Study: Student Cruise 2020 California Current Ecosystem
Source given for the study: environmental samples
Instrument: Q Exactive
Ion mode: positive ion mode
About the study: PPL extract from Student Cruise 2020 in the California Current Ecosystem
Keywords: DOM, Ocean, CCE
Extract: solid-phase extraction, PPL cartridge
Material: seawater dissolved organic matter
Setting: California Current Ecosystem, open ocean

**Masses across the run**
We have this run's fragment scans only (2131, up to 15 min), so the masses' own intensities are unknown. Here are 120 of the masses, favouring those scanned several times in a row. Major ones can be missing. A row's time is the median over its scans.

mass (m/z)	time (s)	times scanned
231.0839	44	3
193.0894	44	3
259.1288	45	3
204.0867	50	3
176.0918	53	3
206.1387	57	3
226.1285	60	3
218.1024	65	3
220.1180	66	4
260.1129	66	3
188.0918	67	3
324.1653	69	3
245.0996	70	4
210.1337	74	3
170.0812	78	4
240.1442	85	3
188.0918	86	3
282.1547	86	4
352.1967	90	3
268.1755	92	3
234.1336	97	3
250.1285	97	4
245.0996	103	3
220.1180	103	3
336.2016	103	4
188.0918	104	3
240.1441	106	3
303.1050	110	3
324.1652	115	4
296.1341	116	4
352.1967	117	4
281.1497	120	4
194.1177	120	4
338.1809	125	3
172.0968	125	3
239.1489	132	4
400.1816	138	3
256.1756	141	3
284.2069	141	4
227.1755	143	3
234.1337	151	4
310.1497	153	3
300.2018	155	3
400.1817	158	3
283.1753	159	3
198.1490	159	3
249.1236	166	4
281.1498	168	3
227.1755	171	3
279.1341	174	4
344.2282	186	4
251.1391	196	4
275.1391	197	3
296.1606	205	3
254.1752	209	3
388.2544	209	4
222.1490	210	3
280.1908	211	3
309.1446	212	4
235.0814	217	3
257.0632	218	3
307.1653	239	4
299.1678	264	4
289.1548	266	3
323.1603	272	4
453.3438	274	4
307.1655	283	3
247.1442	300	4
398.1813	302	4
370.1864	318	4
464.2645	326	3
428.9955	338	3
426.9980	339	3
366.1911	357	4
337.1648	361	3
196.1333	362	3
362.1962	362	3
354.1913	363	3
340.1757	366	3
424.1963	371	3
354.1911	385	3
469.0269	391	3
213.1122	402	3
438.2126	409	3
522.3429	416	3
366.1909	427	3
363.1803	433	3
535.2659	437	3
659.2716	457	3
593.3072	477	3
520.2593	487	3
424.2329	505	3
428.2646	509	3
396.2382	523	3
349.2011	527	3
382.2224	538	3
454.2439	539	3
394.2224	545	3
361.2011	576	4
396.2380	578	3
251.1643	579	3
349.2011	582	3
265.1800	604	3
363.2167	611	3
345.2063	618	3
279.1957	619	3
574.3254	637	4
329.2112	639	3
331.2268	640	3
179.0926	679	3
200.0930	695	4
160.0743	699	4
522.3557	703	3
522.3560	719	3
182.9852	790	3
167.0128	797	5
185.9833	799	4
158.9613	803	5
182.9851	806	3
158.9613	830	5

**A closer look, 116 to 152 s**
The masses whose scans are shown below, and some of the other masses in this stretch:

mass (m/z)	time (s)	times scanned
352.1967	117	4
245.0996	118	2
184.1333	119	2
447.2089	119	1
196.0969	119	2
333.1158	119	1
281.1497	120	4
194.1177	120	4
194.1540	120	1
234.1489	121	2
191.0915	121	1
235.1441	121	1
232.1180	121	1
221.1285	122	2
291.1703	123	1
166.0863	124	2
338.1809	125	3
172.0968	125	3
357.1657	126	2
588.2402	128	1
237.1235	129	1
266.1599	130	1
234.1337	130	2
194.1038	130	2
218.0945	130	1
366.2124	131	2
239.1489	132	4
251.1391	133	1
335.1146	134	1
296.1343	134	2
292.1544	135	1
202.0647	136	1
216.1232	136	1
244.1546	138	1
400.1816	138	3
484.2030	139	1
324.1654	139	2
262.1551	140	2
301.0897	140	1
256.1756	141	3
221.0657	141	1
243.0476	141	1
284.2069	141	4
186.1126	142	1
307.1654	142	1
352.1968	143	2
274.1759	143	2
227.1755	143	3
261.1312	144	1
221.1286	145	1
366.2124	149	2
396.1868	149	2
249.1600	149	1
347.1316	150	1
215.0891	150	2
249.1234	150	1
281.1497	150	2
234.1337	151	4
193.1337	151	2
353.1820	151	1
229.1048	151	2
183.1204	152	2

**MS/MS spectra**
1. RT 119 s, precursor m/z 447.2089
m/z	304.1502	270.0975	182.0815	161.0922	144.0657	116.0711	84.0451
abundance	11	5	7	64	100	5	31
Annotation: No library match. Candidate ion formulas, none certain: C18H31N4O9+, score 0.34. By mass alone: 161.0922 C6H13N2O3+, 144.0657 C6H10NO3+, 84.0451 C4H6NO+. Commonly read as 84.0451 (glutamate or glutamine fragment), though other structures fit.

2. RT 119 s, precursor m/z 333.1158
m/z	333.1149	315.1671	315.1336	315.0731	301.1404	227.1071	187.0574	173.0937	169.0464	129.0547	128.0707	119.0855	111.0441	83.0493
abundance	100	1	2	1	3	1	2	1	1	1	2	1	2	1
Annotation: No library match. No formula scored well. Neutral losses: C6H10O4 to 187.0574. By mass alone: 129.0547 C6H9O3+, 128.0707 C6H10NO2+, 119.0855 C9H11+, 111.0441 C6H7O2+, 83.0493 C5H7O+.

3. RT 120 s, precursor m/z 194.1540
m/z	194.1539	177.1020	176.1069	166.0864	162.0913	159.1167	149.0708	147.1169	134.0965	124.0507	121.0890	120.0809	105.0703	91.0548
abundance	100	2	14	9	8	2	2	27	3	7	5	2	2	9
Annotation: Ion C12H20NO+, likely [M+H]+ of C12H19NO; structure open. Confidence 0.86.

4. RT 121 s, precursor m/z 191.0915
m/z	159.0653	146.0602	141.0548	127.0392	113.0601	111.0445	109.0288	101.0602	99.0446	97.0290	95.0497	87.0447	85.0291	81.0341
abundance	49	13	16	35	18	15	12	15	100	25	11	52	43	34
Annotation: Ion C8H15O5+, likely [M+H]+ of C8H14O5; structure open. Confidence 0.91.

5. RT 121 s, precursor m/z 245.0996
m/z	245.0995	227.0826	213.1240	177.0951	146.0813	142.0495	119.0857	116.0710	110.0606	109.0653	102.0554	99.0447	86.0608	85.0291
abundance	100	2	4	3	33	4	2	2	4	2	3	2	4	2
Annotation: Tentative composition C9H18NaO6+. This ion alone may not settle the call.

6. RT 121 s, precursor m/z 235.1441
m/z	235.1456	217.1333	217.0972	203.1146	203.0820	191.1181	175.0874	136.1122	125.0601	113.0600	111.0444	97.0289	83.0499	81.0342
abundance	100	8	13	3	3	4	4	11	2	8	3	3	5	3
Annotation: Ion C13H19N2O2+, likely [M+H]+ of C13H18N2O2; structure open. Confidence 0.71.

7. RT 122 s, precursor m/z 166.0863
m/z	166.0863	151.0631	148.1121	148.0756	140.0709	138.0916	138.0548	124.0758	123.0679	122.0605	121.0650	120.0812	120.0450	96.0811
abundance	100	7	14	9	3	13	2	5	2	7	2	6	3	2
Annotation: Ion formula C9H12NO2+; adduct and structure open. Confidence 1.00.

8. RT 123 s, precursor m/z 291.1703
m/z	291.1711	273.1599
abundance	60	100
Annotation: Tentatively Procaterol, CCC(NC(C)C)C(O)c1ccc(O)c2nc(O)ccc12 or a related isomer (C16H22N2O3, [M+H]+). Confidence 0.62.
Ranked candidates for C16H22N2O3 [M+H]+:
  0.39 Procaterol, CCC(NC(C)C)C(O)c1ccc(O)c2nc(O)ccc12
  0.03 CC1CC23NC4CCN2C(=O)CCC32C(CC(=O)C42)C1O (in silico)
  0.58 other

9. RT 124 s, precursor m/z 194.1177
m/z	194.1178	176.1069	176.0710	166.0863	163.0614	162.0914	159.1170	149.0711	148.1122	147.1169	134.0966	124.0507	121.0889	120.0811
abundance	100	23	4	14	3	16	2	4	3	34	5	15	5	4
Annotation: Ion C11H16NO2+, likely [M+H]+ of C11H15NO2; structure open. Confidence 0.84.

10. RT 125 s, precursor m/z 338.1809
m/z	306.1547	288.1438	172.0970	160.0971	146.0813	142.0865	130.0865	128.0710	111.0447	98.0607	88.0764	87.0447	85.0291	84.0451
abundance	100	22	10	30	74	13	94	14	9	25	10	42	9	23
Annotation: Ion C14H28NO8+, likely [M+H]+ of C14H27NO8; structure open. Confidence 0.99.

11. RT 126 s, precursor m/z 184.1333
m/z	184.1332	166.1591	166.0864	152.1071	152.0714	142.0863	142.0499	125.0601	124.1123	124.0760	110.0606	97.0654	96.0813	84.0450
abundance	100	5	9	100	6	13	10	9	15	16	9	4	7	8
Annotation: Ion formula C10H18NO2+; adduct and structure open. Confidence 1.00.

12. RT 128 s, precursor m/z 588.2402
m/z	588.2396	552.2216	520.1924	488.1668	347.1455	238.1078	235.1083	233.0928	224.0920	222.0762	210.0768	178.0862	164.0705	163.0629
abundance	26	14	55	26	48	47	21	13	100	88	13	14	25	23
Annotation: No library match. No formula scored well. Neutral losses: 2 H2O to 552.2216.

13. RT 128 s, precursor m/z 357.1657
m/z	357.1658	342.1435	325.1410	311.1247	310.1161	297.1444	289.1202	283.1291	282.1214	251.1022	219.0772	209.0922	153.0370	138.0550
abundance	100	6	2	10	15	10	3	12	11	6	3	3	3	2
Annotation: Tentative composition C16H25N2O7+. Confidence 0.55.

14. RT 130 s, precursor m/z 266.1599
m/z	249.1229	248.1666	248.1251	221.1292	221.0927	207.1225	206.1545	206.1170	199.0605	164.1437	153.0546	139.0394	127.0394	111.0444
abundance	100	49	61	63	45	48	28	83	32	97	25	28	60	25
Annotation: Tentative composition C11H24NO6+. This spectrum alone may not be enough to confirm it.

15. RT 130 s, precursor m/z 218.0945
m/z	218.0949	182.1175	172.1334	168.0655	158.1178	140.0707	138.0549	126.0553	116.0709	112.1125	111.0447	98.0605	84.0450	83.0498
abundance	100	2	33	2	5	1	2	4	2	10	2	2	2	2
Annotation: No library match. No formula scored well. By mass alone: 158.1178 C8H16NO2+, 126.0553 C6H8NO2+, 112.1125 C7H14N+, 98.0605 C5H8NO+, 83.0498 C5H7O+.

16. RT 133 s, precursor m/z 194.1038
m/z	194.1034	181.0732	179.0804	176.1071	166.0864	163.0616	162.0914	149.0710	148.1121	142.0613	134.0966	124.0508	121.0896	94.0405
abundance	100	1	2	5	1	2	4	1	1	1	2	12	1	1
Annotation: Tentative composition C8H12N5O+. Confidence 0.71.

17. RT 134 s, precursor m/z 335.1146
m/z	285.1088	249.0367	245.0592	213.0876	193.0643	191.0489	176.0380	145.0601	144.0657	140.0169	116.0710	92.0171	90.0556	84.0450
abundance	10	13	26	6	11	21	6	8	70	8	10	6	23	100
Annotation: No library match. No formula scored well. By mass alone: 144.0657 C6H10NO3+, 116.0710 C5H10NO2+, 90.0556 C3H8NO2+, 84.0450 C4H6NO+. Commonly read as 84.0450 (glutamate or glutamine fragment), though other structures fit.

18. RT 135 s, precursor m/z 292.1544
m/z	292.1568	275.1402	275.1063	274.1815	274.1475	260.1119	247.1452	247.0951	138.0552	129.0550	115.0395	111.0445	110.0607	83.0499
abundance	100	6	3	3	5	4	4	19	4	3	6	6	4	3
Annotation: Ion C16H22NO4+, likely [M+H]+ of C16H21NO4; structure open. Confidence 0.72.

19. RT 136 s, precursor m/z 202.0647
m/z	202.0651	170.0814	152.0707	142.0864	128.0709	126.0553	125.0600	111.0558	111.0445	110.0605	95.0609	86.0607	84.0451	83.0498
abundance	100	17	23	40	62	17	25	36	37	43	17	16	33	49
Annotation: Tentative composition C7H12N3O2S+. Confidence 0.75.

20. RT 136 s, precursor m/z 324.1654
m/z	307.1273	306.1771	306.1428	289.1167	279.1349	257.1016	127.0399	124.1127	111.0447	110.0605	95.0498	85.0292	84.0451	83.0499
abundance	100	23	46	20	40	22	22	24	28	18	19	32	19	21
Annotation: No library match. No formula scored well. By mass alone: 127.0399 C6H7O3+, 124.1127 C8H14N+, 111.0447 C6H7O2+, 85.0292 C4H5O2+, 83.0499 C5H7O+.

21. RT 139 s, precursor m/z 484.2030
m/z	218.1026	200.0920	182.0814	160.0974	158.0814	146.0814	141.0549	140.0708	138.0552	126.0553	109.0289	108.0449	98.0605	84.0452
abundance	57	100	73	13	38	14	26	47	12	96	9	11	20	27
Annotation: Ion C19H34NO13+, likely [M+H]+ of C19H33NO13; structure open. Confidence 0.97. Class: Organooxygen compounds.

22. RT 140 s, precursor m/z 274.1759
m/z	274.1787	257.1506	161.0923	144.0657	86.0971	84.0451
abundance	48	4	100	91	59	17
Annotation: Ion C12H24N3O4+, likely [M+H]+ of C12H23N3O4; structure open. Confidence 1.00. Class: Carboxylic acids and derivatives.
Ranked candidates for C12H23N3O4 [M+H]+:
  0.13 COC(=O)C(CCC(N)=O)NC(=O)C(N)CC(C)C (in silico)
  0.05 CCC(C)C(N)C(=O)NC(CCC(N)=O)C(=O)OC (in silico)
  0.82 other

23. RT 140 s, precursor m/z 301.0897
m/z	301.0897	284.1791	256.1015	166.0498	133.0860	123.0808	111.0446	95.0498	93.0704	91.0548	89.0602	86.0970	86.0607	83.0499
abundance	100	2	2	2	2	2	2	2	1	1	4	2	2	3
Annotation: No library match. No formula scored well. By mass alone: 123.0808 C8H11O+, 111.0446 C6H7O2+, 89.0602 C4H9O2+, 86.0970 C5H12N+, 83.0499 C5H7O+. Commonly read as 89.0602 (polyethylene glycol unit), 86.0970 (leucine or isoleucine immonium), though other structures fit.

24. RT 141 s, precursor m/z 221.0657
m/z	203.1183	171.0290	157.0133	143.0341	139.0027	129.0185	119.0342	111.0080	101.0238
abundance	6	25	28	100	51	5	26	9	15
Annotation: Likely dimethyl citrate, COC(=O)CC(O)(CC(=O)O)C(=O)OC or a close isomer (C8H12O7, [M+H]+). Confidence 0.75. Class: Carboxylic acids and derivatives.
Ranked candidates for C8H12O7 [M+H]+:
  0.32 dimethyl citrate, COC(=O)CC(O)(CC(=O)O)C(=O)OC
  0.25 Citronensauredimethylester, COC(=O)CC(O)(CC(=O)OC)C(=O)O
  0.05 3-methoxy-3-methoxycarbonylpentanedioic acid, COC(=O)C(CC(=O)O)(CC(=O)O)OC
  0.38 other

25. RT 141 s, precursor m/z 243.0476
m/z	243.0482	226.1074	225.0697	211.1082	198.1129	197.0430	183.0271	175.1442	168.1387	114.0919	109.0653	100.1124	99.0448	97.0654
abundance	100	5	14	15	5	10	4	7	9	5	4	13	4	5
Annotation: Comes out with scan 24, and the two masses fit one molecule, C8H12O7, as [M+H]+ there and [M+Na]+ here. From this scan alone: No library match. No formula scored well. Neutral losses: CH2O2 to 197.0430, C2H4O2 to 183.0271. By mass alone: 99.0448 C5H7O2+.

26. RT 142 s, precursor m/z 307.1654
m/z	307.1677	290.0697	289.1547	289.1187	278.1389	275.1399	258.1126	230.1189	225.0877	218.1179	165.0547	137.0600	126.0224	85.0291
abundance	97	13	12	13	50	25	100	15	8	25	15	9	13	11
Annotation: Ion C16H23N2O4+, likely [M+H]+ of C16H22N2O4; structure open. Confidence 0.83.
Ranked candidates for C16H22N2O4 [M+H]+:
  0.10 Diatretol, COC1(CC(C)C)NC(=O)C(O)(Cc2ccccc2)NC1=O
  0.90 other

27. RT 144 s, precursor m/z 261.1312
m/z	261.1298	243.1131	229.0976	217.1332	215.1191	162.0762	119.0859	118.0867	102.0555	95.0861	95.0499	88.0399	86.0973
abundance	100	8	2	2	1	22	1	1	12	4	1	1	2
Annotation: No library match. No formula scored well. By mass alone: 102.0555 C4H8NO2+, 95.0861 C7H11+, 88.0399 C3H6NO2+, 86.0973 C5H12N+.

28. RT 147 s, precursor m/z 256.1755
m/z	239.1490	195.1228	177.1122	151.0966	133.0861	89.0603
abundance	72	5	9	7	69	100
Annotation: [M+NH4]+ of C10H22O6: pentaethylene glycol, OCCOCCOCCOCCOCCO. Confidence 0.91. Class: Organooxygen compounds.
Ranked candidates for C10H22O6 [M+NH4]+:
  0.91 pentaethylene glycol, OCCOCCOCCOCCOCCO
  0.09 other

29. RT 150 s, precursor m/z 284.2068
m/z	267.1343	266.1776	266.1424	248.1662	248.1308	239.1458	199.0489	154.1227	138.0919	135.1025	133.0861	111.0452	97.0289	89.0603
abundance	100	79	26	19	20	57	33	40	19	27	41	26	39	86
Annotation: Ion formula C12H30NO6+; adduct and structure open. A better scan would help confirm this.

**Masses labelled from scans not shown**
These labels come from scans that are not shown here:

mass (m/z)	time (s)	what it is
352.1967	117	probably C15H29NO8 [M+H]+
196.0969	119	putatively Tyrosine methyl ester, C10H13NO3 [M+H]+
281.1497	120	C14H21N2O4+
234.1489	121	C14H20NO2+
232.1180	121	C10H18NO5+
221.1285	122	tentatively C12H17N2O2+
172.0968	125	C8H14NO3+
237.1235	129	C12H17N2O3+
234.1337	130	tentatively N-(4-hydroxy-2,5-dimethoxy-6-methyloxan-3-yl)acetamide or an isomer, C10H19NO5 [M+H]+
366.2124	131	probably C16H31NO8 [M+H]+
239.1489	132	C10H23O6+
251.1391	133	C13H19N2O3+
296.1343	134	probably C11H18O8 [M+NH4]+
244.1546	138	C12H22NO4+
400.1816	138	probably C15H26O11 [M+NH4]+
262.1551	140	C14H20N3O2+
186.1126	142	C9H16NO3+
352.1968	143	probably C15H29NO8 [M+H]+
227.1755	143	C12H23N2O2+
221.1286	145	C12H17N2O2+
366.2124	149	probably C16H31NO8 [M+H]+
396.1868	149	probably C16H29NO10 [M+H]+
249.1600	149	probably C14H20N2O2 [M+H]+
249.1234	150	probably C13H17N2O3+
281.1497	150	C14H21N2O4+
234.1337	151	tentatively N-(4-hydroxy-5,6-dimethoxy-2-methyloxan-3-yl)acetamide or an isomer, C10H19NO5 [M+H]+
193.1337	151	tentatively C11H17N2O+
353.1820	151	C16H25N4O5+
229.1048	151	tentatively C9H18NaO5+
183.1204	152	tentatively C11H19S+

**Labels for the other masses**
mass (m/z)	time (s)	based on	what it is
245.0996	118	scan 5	tentatively C9H18NaO6+
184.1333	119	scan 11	C10H18NO2+
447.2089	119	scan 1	unknown
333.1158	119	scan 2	unknown
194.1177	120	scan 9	probably C11H15NO2 [M+H]+
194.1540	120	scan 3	probably C12H19NO [M+H]+
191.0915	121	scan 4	probably C8H14O5 [M+H]+
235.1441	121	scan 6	probably C13H18N2O2 [M+H]+
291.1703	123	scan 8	tentatively Procaterol or an isomer, C16H22N2O3 [M+H]+
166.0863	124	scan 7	C9H12NO2+
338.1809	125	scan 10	probably C14H27NO8 [M+H]+
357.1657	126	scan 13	tentatively C16H25N2O7+
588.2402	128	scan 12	unknown
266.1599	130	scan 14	tentatively C11H24NO6+
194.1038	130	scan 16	tentatively C8H12N5O+
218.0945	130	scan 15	unknown
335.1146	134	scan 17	unknown
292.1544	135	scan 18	probably C16H21NO4 [M+H]+
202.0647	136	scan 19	tentatively C7H12N3O2S+
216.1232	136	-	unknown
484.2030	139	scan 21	probably C19H33NO13 [M+H]+
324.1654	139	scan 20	unknown
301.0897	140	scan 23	unknown
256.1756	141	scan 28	pentaethylene glycol, C10H22O6 [M+NH4]+, usually a lab contaminant
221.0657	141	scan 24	likely dimethyl citrate or an isomer, C8H12O7 [M+H]+
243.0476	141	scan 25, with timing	probably [M+Na]+ of the molecule that gives 221.0657 (likely dimethyl citrate or an isomer)
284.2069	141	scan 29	probably C12H30NO6+
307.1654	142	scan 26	probably C16H22N2O4 [M+H]+
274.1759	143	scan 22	probably C12H23N3O4 [M+H]+
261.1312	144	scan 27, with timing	probably [M+Na]+ of the molecule that gives 256.1756 (pentaethylene glycol), usually a lab contaminant
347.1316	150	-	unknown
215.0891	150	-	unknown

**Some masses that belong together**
- At 141 s, 2 masses probably come from one molecule, pentaethylene glycol (C10H22O6), usually a lab contaminant: 256.1756 [M+NH4]+ and 261.1312 [M+Na]+.
- At 141 s, 2 masses probably come from one molecule, likely dimethyl citrate or an isomer (C8H12O7): 221.0657 [M+H]+ and 243.0476 [M+Na]+.